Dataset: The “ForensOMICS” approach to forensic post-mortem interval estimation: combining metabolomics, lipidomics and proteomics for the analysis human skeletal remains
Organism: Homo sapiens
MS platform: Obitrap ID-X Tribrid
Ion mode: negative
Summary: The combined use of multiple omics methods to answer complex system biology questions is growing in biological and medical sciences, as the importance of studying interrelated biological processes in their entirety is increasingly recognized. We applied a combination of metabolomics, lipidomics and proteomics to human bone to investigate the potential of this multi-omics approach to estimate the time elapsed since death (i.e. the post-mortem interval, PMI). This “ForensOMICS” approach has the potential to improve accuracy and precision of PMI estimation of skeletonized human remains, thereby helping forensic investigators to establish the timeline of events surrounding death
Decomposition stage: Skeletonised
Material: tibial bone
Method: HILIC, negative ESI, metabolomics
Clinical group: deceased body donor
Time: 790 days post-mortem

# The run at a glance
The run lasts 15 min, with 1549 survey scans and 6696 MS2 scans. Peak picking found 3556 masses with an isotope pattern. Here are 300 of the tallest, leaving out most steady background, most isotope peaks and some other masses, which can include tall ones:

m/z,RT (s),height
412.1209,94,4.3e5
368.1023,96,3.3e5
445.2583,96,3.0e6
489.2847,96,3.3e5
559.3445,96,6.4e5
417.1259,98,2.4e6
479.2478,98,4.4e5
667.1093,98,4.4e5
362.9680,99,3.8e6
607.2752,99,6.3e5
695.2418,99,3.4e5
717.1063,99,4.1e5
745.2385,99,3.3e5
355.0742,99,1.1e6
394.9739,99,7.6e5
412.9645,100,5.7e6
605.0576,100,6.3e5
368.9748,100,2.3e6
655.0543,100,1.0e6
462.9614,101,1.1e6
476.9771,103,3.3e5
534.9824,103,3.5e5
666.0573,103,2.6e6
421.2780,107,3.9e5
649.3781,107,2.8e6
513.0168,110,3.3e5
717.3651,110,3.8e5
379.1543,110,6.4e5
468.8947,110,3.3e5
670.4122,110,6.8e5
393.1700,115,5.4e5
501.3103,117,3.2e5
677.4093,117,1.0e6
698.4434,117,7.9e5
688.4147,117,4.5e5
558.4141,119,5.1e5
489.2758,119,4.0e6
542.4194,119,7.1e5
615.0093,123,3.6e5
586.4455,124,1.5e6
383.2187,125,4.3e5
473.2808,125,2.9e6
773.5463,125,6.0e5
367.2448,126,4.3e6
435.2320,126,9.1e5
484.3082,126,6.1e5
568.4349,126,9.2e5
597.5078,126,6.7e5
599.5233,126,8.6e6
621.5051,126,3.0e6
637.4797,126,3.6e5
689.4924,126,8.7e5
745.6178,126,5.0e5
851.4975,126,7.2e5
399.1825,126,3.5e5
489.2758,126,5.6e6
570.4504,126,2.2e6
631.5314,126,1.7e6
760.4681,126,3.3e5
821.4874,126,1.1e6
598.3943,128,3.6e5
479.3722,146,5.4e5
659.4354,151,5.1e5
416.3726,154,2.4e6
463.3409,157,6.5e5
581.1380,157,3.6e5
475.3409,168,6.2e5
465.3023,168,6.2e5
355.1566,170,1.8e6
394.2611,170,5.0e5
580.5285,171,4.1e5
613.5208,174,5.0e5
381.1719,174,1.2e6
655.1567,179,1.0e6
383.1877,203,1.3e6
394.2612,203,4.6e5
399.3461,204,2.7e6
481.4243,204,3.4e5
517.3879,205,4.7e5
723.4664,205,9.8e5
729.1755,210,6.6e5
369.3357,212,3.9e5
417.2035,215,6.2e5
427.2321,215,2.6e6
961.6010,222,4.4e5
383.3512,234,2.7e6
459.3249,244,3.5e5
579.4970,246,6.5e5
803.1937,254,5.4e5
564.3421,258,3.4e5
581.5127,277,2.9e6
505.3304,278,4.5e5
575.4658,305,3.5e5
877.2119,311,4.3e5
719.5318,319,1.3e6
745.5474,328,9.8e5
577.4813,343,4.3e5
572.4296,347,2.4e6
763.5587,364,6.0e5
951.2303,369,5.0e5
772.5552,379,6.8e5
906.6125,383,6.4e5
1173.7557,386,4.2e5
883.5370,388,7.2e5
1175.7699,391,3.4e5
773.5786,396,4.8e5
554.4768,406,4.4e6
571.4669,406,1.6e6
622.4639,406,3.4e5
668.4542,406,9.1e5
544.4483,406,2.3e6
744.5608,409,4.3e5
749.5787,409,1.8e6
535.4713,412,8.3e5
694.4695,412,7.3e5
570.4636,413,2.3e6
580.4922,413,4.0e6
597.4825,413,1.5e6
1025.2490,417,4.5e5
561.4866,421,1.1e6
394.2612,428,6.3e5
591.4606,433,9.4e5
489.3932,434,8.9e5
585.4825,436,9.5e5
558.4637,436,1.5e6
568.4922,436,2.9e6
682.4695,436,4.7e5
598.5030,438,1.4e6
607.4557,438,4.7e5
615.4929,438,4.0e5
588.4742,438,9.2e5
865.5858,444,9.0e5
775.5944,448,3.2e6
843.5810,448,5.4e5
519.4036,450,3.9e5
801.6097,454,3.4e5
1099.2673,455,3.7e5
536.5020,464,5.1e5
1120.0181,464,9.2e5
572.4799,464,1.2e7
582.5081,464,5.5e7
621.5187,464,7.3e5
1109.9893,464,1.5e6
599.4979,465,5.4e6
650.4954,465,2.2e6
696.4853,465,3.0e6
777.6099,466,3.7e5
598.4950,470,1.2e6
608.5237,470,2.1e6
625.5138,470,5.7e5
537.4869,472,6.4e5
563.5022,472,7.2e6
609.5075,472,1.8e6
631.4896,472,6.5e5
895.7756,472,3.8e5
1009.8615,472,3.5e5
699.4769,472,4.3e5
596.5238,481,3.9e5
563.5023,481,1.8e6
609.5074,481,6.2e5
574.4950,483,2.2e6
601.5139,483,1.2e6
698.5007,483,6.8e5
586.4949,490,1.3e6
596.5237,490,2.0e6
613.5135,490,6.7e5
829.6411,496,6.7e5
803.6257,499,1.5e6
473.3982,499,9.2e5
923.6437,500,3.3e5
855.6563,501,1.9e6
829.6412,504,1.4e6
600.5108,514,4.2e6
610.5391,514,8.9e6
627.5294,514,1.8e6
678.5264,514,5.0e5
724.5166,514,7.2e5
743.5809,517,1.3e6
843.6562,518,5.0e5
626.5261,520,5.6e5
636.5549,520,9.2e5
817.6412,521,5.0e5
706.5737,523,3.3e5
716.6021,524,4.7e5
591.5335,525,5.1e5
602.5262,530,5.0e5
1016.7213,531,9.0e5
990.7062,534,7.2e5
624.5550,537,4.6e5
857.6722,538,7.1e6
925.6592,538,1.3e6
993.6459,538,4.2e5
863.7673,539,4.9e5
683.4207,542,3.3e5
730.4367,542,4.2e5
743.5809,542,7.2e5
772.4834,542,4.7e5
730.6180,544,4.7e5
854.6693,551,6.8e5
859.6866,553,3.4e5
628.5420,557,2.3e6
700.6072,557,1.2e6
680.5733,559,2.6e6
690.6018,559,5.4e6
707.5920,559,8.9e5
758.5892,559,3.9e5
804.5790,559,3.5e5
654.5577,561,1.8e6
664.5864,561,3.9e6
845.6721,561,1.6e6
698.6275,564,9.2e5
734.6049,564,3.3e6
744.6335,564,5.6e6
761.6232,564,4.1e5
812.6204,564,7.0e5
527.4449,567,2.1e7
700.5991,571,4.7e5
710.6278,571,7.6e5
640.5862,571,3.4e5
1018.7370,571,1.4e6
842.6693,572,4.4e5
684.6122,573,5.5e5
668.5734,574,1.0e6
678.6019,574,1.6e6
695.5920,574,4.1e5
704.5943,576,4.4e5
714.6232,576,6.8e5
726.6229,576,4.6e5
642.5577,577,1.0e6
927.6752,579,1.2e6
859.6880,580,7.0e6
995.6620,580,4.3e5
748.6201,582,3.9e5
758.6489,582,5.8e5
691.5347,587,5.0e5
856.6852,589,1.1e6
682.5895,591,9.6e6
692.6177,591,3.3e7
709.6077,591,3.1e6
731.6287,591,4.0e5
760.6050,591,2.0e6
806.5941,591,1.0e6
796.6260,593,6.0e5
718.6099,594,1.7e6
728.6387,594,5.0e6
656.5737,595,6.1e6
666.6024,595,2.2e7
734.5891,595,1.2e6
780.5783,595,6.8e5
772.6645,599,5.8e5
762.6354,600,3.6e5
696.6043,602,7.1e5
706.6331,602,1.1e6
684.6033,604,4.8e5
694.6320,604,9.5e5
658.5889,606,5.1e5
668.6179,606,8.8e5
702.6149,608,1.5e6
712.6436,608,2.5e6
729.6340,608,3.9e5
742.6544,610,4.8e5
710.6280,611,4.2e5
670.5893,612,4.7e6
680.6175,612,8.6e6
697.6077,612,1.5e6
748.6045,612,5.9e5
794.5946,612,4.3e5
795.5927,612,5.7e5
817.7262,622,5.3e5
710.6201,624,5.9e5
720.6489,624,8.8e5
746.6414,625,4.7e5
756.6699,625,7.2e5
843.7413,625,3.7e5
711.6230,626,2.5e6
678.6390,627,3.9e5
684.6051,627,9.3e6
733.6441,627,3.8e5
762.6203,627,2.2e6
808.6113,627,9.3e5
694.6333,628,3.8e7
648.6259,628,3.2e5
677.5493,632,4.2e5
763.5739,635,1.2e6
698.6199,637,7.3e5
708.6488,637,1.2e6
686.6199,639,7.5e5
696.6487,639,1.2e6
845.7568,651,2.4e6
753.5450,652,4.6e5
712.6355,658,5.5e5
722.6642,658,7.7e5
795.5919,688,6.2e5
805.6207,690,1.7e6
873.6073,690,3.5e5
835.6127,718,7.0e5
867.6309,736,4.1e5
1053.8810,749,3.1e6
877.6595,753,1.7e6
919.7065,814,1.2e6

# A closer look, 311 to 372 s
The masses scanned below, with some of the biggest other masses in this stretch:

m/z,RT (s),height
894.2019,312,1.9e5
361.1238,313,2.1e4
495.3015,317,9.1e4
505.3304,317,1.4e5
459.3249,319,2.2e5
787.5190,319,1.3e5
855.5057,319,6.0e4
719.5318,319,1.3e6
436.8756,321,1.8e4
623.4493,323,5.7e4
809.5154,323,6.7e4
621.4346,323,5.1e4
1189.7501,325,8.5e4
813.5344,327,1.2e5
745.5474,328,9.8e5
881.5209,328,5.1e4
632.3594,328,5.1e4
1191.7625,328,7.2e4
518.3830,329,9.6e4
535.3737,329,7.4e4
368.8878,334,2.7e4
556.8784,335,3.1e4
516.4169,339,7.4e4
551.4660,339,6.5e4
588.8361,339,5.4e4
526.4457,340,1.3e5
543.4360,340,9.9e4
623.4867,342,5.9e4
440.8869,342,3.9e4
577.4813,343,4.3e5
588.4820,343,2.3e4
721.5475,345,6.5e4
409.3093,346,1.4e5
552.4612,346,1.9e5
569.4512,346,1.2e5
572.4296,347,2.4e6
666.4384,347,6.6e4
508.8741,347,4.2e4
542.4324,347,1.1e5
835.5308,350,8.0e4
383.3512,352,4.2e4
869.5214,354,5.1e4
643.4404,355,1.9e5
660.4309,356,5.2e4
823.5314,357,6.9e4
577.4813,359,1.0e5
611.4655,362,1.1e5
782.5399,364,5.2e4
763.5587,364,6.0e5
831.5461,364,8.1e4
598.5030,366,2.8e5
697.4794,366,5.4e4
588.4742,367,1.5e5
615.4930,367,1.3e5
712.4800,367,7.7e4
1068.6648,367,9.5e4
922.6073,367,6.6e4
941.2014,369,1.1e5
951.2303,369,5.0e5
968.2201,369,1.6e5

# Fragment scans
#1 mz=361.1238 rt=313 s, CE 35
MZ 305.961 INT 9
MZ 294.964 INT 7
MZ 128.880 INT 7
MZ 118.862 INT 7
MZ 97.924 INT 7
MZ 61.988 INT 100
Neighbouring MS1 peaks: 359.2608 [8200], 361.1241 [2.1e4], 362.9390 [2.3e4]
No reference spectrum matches. Candidate ion formulas, none certain: C11H22FN2O10- 0.91.

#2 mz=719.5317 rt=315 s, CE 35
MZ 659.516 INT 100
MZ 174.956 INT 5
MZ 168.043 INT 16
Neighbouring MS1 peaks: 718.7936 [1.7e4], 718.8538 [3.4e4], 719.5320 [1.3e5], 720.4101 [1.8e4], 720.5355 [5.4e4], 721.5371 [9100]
sphingomyelin; SM 32:1;O2; C37H75N2O6P; [M+HCOO]-.
Peak assignments: 174.956 C3N2O5P-

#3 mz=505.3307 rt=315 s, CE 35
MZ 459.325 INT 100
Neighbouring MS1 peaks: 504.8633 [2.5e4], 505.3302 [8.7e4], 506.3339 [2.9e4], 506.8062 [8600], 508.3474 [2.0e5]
Ion formula probably C33H45O4-. Confidence 0.66.
Peak assignments: 459.325 C32H43O2- (loss of CH2O2)

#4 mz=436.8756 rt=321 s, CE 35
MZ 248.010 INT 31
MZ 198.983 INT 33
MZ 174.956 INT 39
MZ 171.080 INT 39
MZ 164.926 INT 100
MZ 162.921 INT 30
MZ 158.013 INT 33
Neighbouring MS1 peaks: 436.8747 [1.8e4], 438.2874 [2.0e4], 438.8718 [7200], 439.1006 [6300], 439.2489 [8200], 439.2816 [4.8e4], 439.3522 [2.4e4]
Likely inorganic or metal-containing ion. Confidence 0.65.

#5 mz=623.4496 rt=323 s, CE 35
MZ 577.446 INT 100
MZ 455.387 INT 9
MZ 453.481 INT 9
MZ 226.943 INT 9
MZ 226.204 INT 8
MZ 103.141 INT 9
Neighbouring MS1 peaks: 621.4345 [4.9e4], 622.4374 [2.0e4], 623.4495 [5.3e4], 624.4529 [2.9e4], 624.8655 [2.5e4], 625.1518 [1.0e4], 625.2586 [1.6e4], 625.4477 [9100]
Ion formula probably C36H63O8-. Confidence 0.52.
Peak assignments: 577.446 C35H61O6- (loss of CH2O2) | 455.387 C31H51O2- (loss of C5H12O6)

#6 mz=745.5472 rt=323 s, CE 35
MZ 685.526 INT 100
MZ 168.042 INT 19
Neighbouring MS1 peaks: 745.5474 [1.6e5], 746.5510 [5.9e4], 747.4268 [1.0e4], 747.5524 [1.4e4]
Lipid: SM 34:2;O2 (C39H77N2O6P, [M+HCOO]-). Only the total of carbons and double bonds is known.
Peak assignments: 685.526 C38H74N2O6P- (loss of C2H4O2) | 168.042 C4H11NO4P-

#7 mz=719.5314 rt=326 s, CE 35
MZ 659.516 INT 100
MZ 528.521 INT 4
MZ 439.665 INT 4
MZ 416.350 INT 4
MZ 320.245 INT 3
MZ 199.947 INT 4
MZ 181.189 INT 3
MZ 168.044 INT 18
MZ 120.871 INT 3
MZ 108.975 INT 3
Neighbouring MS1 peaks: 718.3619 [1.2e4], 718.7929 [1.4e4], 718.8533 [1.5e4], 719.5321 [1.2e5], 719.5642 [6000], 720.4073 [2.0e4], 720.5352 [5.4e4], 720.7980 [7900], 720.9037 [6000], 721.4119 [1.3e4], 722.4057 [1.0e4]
Fragments are those of a sphingomyelin. Mass fits SM 32:1;O2, C37H75N2O6P, as [M+HCOO]-.

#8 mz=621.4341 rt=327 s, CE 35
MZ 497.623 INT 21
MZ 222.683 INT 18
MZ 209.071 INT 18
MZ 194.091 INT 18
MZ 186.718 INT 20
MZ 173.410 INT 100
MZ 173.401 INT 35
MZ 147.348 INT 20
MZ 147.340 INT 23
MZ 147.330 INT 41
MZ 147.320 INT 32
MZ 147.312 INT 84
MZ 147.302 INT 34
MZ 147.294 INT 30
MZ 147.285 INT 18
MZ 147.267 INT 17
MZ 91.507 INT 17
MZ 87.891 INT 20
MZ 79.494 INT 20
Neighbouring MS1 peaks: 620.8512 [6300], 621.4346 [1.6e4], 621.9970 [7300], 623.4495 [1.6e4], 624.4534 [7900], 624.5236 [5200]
Ion formula probably C34H60F3O6-. This ion alone may not settle the call. Some main peaks are unassigned, so the spectrum may be mixed.

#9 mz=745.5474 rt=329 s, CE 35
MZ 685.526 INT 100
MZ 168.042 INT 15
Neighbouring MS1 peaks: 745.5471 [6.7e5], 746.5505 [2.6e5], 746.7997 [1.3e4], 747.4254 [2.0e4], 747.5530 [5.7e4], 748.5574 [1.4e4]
Lipid SM 34:2;O2 (C39H77N2O6P, [M+HCOO]-); chains and positions are not fixed. Confidence 0.95.
Peak assignments: 685.526 C38H74N2O6P- (loss of C2H4O2) | 168.042 C4H11NO4P-

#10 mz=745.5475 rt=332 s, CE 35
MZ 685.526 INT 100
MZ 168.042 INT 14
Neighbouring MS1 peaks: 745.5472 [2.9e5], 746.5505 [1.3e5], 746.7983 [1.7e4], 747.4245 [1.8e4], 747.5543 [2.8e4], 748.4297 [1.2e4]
[M+HCOO]- of SM 34:2;O2, C39H77N2O6P (rule-based lipid annotation). Sum composition; the individual chains are not resolved.
Peak assignments: 685.526 C38H74N2O6P- (loss of C2H4O2) | 168.042 C4H11NO4P-

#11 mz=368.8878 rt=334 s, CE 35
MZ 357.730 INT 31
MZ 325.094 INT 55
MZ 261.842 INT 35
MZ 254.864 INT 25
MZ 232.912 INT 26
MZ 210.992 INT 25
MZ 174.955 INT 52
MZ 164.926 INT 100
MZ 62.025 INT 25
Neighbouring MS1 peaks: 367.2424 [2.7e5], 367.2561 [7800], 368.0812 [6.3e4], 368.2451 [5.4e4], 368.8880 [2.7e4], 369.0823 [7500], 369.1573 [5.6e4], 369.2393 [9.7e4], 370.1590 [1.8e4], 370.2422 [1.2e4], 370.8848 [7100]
Likely inorganic or metal-containing ion. Confidence 0.65. The spectrum may be mixed.

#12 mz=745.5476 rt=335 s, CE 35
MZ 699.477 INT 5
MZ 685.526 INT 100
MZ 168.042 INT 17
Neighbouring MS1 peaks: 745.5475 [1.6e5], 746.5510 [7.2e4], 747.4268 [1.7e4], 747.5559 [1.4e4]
SM 34:2;O2, C39H77N2O6P, [M+HCOO]-; sphingomyelin by its class-specific fragments. Sum composition; the individual chains are not resolved.
Peak assignments: 685.526 C38H74N2O6P- (loss of C2H4O2) | 168.042 C4H11NO4P-

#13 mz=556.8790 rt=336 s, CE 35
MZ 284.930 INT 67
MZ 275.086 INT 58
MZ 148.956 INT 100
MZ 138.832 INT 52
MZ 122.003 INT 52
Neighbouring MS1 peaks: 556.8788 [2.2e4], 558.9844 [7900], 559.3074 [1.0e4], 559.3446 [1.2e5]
Likely inorganic or metal-containing ion. Confidence 0.65.

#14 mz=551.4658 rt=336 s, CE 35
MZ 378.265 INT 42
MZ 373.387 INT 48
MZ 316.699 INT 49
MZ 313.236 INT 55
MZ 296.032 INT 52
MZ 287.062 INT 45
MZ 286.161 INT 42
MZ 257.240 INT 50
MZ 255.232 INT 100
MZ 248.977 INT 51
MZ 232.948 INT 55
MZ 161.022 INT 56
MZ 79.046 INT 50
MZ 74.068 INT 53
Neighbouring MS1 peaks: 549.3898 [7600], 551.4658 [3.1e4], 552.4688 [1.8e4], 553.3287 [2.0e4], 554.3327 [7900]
Ion formula probably C34H63O5-. This scan alone may not settle the call. Some main peaks are unassigned, so the spectrum may be mixed.

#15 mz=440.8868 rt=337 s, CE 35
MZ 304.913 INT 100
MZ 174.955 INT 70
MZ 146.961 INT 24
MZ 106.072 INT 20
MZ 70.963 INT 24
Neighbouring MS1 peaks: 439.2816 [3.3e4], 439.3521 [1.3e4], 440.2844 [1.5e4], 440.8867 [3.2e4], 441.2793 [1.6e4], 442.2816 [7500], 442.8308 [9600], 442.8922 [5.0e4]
Likely inorganic or metal-containing ion. Confidence 0.65.

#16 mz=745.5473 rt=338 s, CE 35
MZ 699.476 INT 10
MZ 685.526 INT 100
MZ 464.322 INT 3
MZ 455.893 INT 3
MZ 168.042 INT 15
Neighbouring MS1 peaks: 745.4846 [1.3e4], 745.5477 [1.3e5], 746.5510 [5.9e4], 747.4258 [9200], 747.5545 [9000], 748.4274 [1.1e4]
SM 34:2;O2, C39H77N2O6P, [M+HCOO]-; sphingomyelin by its class-specific fragments. Sum composition; the individual chains are not resolved.
Peak assignments: 685.526 C38H74N2O6P- (loss of C2H4O2) | 168.042 C4H11NO4P-

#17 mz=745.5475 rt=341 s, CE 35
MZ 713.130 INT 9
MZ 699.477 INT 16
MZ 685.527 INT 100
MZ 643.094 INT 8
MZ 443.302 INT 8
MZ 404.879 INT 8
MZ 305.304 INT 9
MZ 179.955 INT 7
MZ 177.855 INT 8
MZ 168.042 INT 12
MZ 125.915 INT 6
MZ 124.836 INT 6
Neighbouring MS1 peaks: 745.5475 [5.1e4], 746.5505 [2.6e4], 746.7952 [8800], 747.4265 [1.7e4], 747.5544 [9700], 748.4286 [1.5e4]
SM 34:2;O2, C39H77N2O6P, [M+HCOO]-; sphingomyelin by its class-specific fragments. Sum composition; the individual chains are not resolved.
Peak assignments: 685.527 C38H74N2O6P- (loss of C2H4O2) | 168.042 C4H11NO4P-

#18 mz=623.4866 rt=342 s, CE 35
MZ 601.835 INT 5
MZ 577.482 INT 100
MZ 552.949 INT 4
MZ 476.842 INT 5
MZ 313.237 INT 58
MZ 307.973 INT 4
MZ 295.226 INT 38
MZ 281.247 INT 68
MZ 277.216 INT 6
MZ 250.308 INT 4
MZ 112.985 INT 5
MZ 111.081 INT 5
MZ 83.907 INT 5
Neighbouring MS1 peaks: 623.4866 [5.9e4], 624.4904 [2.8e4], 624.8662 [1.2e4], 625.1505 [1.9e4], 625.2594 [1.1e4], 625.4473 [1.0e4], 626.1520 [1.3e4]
Ion formula probably C37H67O7-. Confidence 0.82.
Peak assignments: 577.482 C36H65O5- (loss of CH2O2) | 313.237 C18H33O4- | 295.226 C18H31O3- | 281.247 C18H33O2- | 277.216 C18H29O2- | 111.081 C7H11O-

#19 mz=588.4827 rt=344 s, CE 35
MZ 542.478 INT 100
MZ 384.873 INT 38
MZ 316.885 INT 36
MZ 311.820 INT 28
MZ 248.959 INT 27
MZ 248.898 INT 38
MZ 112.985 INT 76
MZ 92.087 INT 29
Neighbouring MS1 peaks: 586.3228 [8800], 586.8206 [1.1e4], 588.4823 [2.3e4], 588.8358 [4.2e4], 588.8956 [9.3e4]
Ion formula probably C33H66NO7-. Some main peaks are unassigned, so the spectrum may be mixed. The spectrum may be mixed.

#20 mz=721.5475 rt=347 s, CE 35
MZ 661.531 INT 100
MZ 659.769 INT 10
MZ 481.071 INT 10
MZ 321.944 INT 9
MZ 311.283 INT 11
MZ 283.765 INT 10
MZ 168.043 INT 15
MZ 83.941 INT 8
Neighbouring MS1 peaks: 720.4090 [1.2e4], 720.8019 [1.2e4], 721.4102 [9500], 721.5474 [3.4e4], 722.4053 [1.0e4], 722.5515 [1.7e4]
sphingomyelin; SM 32:0;O2; C37H77N2O6P; [M+HCOO]-. Only the total of carbons and double bonds is known.

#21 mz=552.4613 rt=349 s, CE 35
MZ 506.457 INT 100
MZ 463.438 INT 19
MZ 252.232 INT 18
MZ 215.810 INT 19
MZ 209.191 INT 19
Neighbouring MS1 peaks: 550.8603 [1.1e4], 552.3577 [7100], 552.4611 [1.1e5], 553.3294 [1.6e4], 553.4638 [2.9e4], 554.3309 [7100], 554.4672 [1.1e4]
Composition C33H62NO5-; not identified further. Confidence 1.00.
Peak assignments: 506.457 C32H60NO3- (loss of CH2O2) | 252.232 C16H30NO- | 209.191 C14H25O-

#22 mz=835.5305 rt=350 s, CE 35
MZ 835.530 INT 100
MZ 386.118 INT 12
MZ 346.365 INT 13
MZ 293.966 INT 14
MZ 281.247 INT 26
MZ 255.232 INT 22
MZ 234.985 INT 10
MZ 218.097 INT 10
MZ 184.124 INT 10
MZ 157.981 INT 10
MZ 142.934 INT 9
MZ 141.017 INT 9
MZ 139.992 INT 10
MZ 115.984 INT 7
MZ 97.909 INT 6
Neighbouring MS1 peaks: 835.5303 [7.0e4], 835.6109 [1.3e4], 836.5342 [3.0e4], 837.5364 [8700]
Composition C43H80O13P-; not identified further. This scan alone may not settle the call.

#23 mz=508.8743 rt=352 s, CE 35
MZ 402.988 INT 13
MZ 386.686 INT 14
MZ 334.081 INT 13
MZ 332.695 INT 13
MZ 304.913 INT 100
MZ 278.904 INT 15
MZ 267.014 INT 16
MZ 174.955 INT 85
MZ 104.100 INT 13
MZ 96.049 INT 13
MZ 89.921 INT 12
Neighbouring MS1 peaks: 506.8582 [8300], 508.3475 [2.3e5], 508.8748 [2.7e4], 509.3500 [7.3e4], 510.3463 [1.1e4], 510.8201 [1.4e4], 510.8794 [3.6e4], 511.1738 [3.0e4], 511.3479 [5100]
Likely inorganic or metal-containing ion. Confidence 0.65. The spectrum may be mixed.

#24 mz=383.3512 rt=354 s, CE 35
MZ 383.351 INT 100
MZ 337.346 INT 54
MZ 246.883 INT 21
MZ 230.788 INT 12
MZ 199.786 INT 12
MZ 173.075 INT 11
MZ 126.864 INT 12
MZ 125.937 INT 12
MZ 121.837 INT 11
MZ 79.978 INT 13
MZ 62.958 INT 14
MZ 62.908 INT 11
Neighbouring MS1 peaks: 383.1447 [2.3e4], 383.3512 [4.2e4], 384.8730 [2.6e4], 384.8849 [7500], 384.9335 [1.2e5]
Ion formula probably C24H47O3-. This scan alone may not settle the call.

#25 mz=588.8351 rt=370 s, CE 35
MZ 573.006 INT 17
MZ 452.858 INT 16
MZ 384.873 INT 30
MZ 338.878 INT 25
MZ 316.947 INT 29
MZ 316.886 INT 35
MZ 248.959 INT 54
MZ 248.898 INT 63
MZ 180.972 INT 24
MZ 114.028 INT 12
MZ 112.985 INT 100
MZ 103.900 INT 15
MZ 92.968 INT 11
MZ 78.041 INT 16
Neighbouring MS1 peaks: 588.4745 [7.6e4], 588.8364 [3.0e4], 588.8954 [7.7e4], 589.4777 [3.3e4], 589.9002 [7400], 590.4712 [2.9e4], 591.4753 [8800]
Likely inorganic or metal-containing ion. Confidence 0.80. The spectrum may be mixed.

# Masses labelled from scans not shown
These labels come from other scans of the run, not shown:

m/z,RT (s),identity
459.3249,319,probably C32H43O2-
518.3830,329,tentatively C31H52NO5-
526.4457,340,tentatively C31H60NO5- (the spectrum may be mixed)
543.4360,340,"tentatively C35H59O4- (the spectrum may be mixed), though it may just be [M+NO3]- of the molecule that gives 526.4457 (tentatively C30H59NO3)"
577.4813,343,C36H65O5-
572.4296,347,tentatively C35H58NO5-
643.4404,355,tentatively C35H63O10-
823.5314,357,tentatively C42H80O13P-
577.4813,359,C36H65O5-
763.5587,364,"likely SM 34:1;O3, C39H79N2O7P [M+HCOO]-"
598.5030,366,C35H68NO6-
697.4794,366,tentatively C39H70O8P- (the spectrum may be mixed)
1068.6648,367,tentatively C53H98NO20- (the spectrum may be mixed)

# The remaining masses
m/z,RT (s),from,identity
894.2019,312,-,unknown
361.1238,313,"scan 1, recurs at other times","unknown (perhaps background, or a peak's tail)"
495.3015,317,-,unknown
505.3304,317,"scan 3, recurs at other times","tentatively C33H45O4- (perhaps background, or a peak's tail)"
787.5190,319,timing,probably [M+HCOO+HCOONa]- of the molecule that gives 719.5318 (SM 32:1;O2)
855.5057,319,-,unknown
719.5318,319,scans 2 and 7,"SM 32:1;O2, C37H75N2O6P [M+HCOO]-"
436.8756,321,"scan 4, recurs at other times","probably an inorganic or metal-containing ion (perhaps background, or a peak's tail)"
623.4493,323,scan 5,tentatively C36H63O8-
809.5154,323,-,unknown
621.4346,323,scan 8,tentatively C34H60F3O6- (the spectrum may be mixed)
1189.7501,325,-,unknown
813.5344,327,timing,probably [M+HCOO+HCOONa]- of the molecule that gives 745.5474 (SM 34:2;O2)
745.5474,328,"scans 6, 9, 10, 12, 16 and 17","SM 34:2;O2, C39H77N2O6P [M+HCOO]-"
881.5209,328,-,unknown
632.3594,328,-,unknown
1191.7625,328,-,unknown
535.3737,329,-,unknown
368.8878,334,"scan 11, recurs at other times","probably an inorganic or metal-containing ion (perhaps background, or a peak's tail)"
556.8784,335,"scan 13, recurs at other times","probably an inorganic or metal-containing ion (perhaps background, or a peak's tail)"
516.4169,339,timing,probably [M+Cl]- of the molecule that gives 526.4457 (tentatively C30H59NO3)
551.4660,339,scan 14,tentatively C34H63O5- (the spectrum may be mixed)
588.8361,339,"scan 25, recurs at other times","probably an inorganic or metal-containing ion (perhaps background, or a peak's tail)"
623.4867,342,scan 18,tentatively C37H67O7-
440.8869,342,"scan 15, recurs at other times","probably an inorganic or metal-containing ion (perhaps background, or a peak's tail)"
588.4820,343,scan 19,tentatively C33H66NO7- (the spectrum may be mixed)
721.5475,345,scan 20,"SM 32:0;O2, C37H77N2O6P [M+HCOO]-"
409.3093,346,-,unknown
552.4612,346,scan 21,"C33H62NO5-, which with 542.4324 and 569.4512 fits [M+HCOO]- of C32H61NO3"
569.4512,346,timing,probably [M+NO3]- of the molecule that gives 552.4612 (C32H61NO3)
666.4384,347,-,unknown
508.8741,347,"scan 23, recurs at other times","probably an inorganic or metal-containing ion (perhaps background, or a peak's tail)"
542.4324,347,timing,probably [M+Cl]- of the molecule that gives 552.4612 (C32H61NO3)
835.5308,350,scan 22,probably C43H80O13P-
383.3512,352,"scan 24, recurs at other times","tentatively C24H47O3- (perhaps background, or a peak's tail)"
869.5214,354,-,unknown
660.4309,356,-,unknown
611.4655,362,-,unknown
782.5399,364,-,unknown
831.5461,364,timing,probably [M+HCOO+HCOONa]- of the molecule that gives 763.5587 (likely SM 34:1;O3)
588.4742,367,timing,probably [M+Cl]- of the molecule that gives 598.5030 (C34H67NO4)
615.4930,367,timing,probably [M+NO3]- of the molecule that gives 598.5030 (C34H67NO4)
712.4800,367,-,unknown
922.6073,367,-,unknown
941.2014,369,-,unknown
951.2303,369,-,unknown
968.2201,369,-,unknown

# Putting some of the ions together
- At 319 s, 2 masses probably come from one molecule, SM 32:1;O2 (C37H75N2O6P): 719.5318 [M+HCOO]- and 787.5190 [M+HCOO+HCOONa]-.
- At 328 s, 2 masses probably come from one molecule, SM 34:2;O2 (C39H77N2O6P): 745.5474 [M+HCOO]- and 813.5344 [M+HCOO+HCOONa]-.
- At 340 s, 2 masses probably come from one molecule, C30H59NO3: 526.4457 [M+HCOO]- and 516.4169 [M+Cl]-.
- At 346 s, 3 masses probably come from one molecule, C32H61NO3: 552.4612 [M+HCOO]-, 542.4324 [M+Cl]- and 569.4512 [M+NO3]-.
- At 364 s, 2 masses probably come from one molecule, likely SM 34:1;O3 (C39H79N2O7P): 763.5587 [M+HCOO]- and 831.5461 [M+HCOO+HCOONa]-.
- At 366 s, 3 masses probably come from one molecule, C34H67NO4: 598.5030 [M+HCOO]-, 588.4742 [M+Cl]- and 615.4930 [M+NO3]-.